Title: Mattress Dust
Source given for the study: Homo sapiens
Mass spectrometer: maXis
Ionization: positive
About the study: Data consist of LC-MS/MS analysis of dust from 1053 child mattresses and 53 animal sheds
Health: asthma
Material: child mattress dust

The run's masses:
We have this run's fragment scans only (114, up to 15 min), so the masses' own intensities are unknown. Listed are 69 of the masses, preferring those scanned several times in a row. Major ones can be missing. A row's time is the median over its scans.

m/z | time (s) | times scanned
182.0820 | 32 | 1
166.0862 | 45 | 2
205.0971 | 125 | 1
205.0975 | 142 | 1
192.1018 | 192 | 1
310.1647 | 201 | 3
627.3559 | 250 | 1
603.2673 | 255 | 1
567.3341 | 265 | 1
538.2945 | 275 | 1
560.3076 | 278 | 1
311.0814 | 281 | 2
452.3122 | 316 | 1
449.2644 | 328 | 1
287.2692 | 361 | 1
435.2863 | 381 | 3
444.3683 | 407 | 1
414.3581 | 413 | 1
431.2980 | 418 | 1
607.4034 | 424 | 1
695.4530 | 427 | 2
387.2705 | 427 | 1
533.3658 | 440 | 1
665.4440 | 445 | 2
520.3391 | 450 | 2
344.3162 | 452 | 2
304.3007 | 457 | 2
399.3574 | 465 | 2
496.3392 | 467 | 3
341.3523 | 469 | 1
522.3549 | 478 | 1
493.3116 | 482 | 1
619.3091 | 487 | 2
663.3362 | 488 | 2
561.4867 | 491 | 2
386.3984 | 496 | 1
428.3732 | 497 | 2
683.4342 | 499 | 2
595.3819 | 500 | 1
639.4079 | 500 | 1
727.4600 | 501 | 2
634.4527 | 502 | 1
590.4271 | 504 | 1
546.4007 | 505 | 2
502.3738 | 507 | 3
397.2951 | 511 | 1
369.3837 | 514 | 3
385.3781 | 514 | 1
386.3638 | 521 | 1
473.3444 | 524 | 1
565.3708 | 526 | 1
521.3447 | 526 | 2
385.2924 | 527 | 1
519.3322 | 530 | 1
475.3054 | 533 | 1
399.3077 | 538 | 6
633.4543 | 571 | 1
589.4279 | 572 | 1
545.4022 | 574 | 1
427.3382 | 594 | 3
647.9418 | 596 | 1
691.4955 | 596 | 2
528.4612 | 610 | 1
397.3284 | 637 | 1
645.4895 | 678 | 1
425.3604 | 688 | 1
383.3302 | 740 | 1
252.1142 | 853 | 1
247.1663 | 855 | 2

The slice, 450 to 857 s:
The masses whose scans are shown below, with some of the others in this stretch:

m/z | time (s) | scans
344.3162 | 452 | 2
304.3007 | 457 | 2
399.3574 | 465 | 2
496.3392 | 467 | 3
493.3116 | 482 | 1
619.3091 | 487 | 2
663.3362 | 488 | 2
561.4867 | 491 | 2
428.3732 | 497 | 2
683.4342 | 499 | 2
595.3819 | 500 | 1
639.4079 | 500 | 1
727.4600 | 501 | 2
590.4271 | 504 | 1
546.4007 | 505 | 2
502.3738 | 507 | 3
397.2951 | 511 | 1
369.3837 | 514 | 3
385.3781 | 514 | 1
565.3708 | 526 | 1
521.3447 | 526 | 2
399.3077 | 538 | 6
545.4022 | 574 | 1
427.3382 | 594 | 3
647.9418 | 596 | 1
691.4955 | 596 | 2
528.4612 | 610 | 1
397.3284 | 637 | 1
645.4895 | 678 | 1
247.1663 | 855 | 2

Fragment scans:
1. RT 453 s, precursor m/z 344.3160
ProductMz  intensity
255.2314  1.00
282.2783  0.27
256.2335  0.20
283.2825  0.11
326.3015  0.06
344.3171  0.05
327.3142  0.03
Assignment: Tentative composition C20H42NO3+.
Peaks: 255.2314 C16H31O2+ (C4H11NO lost); 282.2783 C18H36NO+ (C2H6O2 lost); 326.3015 C20H40NO2+ (H2O lost); 344.3171 precursor

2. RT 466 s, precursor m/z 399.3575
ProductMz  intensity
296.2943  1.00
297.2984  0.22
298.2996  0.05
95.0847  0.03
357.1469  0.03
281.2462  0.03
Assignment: Likely pendecamaine, CCCCCCCCCCCCCCCC(=O)NCCC[N+](C)(C)CC(=O)[O-] or a close isomer (C23H46N2O3, [M+H]+).
Peaks: 296.2943 C19H38NO+

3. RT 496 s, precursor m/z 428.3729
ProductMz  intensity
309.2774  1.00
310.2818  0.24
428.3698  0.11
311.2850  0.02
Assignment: [M]+ of C25H50NO4; a weak lead is CCCCCCCCC=CCCCCCCCC(=O)OCC[N+](C)(CCO)CCO or something close to it.
Peaks: 309.2774 C20H37O2+; 428.3698 precursor

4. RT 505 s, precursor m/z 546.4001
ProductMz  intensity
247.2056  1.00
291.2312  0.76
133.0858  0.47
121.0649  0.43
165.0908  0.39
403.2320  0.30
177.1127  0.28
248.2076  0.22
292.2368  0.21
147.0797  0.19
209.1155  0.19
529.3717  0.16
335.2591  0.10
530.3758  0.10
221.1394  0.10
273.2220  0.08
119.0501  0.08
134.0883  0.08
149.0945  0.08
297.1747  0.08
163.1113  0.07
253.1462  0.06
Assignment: [M+NH4]+ of C29H52O8; a weak lead is CCCCCCCCCc1ccc(OCCOCCOCCOCCOCCOCCOCCO)cc1 or something close to it.
Structure candidates for C29H52O8 [M+NH4]+, most likely first: CCCCCCCCCc1ccc(OCCOCCOCCOCCOCCOCCOCCO)cc1: 0.21; CCCCCCC(C)(C)c1ccc(OCCOCCOCCOCCOCCOCCOCCO)cc1: 0.17; none of these: 0.62
Peaks: 119.0501 C8H7O+; 121.0649 C8H9O+; 147.0797 C10H11O+; 149.0945 C10H13O+; 163.1113 C11H15O+; 165.0908 C10H13O2+; 209.1155 C12H17O3+; 247.2056 C17H27O+; 273.2220 C19H29O+; 291.2312 C19H31O2+; 403.2320 C20H35O8+; 529.3717 C29H53O8+ (NH3 lost)

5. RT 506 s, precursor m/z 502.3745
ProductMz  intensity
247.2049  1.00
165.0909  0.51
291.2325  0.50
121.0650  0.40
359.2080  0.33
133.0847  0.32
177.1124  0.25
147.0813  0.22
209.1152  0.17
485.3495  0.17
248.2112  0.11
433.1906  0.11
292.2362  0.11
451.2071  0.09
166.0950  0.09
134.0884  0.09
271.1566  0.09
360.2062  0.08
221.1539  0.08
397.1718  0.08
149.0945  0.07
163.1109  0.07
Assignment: [M+NH4]+ of C27H48O7; a weak lead is CCCCCCCCCc1ccc(OCCOCCOCCOCCOCCOCCO)cc1 or something close to it. Class: Benzene and substituted derivatives.
Structure candidates for C27H48O7 [M+NH4]+, most likely first: CCCCCCCCCc1ccc(OCCOCCOCCOCCOCCOCCO)cc1: 0.37; CCCCCCC(C)(C)c1ccc(OCCOCCOCCOCCOCCOCCO)cc1: 0.29; CCC(C)CCC(CC)c1ccc(OCCOCCOCCOCCOCCOCCO)cc1: 0.04; none of these: 0.30
Peaks: 121.0650 C8H9O+; 147.0813 C10H11O+; 149.0945 C10H13O+; 163.1109 C11H15O+; 165.0909 C10H13O2+; 209.1152 C12H17O3+; 221.1539 C14H21O2+; 247.2049 C17H27O+; 359.2080 C18H31O7+; 485.3495 C27H49O7+ (NH3 lost)

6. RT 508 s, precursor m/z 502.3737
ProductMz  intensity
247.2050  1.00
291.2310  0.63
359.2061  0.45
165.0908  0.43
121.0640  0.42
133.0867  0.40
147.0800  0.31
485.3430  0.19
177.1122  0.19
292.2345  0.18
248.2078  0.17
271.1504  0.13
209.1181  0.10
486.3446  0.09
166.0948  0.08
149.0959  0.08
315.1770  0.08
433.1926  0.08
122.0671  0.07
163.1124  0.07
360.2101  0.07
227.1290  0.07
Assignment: [M+NH4]+ of C27H48O7; a weak lead is CCCCCCCCCc1ccc(OCCOCCOCCOCCOCCOCCO)cc1 or something close to it. Class: Benzene and substituted derivatives.
Structure candidates for C27H48O7 [M+NH4]+, most likely first: CCCCCCCCCc1ccc(OCCOCCOCCOCCOCCOCCO)cc1: 0.37; CCCCCCC(C)(C)c1ccc(OCCOCCOCCOCCOCCOCCO)cc1: 0.29; CCC(C)CCC(CC)c1ccc(OCCOCCOCCOCCOCCOCCO)cc1: 0.04; none of these: 0.30
Peaks: 121.0640 C8H9O+; 147.0800 C10H11O+; 149.0959 C10H13O+; 163.1124 C11H15O+; 165.0908 C10H13O2+; 209.1181 C12H17O3+; 227.1290 C12H19O4+; 247.2050 C17H27O+; 315.1770 C16H27O6+; 359.2061 C18H31O7+; 485.3430 C27H49O7+ (NH3 lost)

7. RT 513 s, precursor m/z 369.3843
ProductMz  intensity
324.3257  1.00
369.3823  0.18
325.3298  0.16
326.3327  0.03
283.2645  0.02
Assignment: Likely Stearamidopropyl dimethylamine, CCCCCCCCCCCCCCCCCC(=O)NCCCN(C)C or a close isomer (C23H48N2O, [M+H]+). Class: Fatty Acyls.
Peaks: 324.3257 C21H42NO+ (C2H7N lost); 369.3823 precursor

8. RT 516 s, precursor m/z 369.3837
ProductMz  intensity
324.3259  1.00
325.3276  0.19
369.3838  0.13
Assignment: Likely Stearamidopropyl dimethylamine, CCCCCCCCCCCCCCCCCC(=O)NCCCN(C)C or a close isomer (C23H48N2O, [M+H]+).
Peaks: 324.3259 C21H42NO+ (C2H7N lost); 369.3838 precursor

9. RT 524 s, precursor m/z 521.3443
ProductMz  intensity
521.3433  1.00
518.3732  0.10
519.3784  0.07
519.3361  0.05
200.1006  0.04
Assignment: Tentative composition C28H50NaO7+. This scan alone may not settle the call.

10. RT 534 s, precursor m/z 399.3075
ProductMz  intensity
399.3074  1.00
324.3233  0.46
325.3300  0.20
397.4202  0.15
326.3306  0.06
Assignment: Tentative composition C21H44NaO5+. Another ion of the same compound would help confirm this.

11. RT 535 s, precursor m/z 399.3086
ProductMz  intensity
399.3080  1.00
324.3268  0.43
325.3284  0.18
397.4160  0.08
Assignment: Composition C21H44NaO5+; not identified further. Another ion of the same compound would help confirm this.

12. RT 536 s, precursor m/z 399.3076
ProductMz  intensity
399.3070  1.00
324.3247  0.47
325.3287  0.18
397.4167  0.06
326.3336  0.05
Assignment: Tentative composition C21H44NaO5+. Another ion of the same compound would help confirm this.

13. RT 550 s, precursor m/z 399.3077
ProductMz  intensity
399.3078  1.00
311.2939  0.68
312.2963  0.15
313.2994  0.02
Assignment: [M+Na]+ of C21H44O5; a weak lead is 2-[2-[2-(2-tridecan-7-yloxyethoxy)ethoxy]ethoxy]ethanol, CCCCCCC(CCCCCC)OCCOCCOCCOCCO or something close to it. Class: Organooxygen compounds. Another ion of the same compound would help confirm this.
Peaks: 311.2939 C20H39O2+; 399.3078 precursor

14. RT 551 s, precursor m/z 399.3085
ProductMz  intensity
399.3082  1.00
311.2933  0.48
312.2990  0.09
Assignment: [M+Na]+ of C21H44O5; a weak lead is 2-[2-[2-(2-tridecan-7-yloxyethoxy)ethoxy]ethoxy]ethanol, CCCCCCC(CCCCCC)OCCOCCOCCOCCO or something close to it. Class: Organooxygen compounds. Another ion of the same compound would help confirm this.
Peaks: 311.2933 C20H39O2+; 399.3082 precursor

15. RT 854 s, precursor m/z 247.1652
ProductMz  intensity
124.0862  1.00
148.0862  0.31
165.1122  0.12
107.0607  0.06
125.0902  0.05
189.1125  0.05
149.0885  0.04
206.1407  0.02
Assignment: Tentative composition C12H19N6+.
Peaks: 107.0607 C6H7N2+; 124.0862 C6H10N3+; 148.0862 C8H10N3+ (C4H9N3 lost); 165.1122 C8H13N4+ (C4H6N2 lost); 189.1125 C10H13N4+ (C2H6N2 lost)

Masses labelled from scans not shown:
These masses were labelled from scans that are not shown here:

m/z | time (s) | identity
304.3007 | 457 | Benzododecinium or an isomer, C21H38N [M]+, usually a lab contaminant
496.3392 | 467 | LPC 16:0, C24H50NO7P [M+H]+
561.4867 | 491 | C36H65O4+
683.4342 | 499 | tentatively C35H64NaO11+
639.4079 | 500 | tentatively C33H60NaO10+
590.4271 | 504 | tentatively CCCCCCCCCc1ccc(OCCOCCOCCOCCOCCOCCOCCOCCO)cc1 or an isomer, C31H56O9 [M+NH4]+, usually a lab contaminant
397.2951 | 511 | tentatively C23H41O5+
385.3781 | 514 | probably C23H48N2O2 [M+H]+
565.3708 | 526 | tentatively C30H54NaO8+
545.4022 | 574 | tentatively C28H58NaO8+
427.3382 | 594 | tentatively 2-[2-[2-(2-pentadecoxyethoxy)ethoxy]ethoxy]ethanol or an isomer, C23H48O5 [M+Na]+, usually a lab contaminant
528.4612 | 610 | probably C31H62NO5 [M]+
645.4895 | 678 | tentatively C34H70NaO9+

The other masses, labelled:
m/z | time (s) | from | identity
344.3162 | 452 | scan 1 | tentatively C20H42NO3+
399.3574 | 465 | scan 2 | likely pendecamaine or an isomer, C23H46N2O3 [M+H]+, usually a lab contaminant
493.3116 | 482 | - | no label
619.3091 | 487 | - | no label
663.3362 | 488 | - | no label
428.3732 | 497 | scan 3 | tentatively CCCCCCCCC=CCCCCCCCC(=O)OCC[N+](C)(CCO)CCO or an isomer, C25H50NO4 [M]+, usually a lab contaminant
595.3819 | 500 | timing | probably [M+Na]+ of the molecule that gives 590.4271 (tentatively CCCCCCCCCc1ccc(OCCOCCOCCOCCOCCOCCOCCOCCO)cc1 or an isomer), usually a lab contaminant
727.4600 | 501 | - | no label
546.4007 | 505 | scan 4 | tentatively CCCCCCCCCc1ccc(OCCOCCOCCOCCOCCOCCOCCO)cc1 or an isomer, C29H52O8 [M+NH4]+, usually a lab contaminant
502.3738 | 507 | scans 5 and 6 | tentatively CCCCCCCCCc1ccc(OCCOCCOCCOCCOCCOCCO)cc1 or an isomer, C27H48O7 [M+NH4]+, usually a lab contaminant
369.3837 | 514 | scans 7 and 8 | likely Stearamidopropyl dimethylamine or an isomer, C23H48N2O [M+H]+, usually a lab contaminant
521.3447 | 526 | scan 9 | tentatively C28H50NaO7+
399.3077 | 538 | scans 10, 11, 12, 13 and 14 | tentatively 2-[2-[2-(2-tridecan-7-yloxyethoxy)ethoxy]ethoxy]ethanol or an isomer, C21H44O5 [M+Na]+, usually a lab contaminant
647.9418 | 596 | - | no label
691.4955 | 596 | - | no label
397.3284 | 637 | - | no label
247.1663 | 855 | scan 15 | tentatively C12H19N6+

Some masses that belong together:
- At 504 s, 2 masses probably come from one molecule, tentatively CCCCCCCCCc1ccc(OCCOCCOCCOCCOCCOCCOCCOCCO)cc1 or an isomer (C31H56O9), usually a lab contaminant: 590.4271 [M+NH4]+ and 595.3819 [M+Na]+.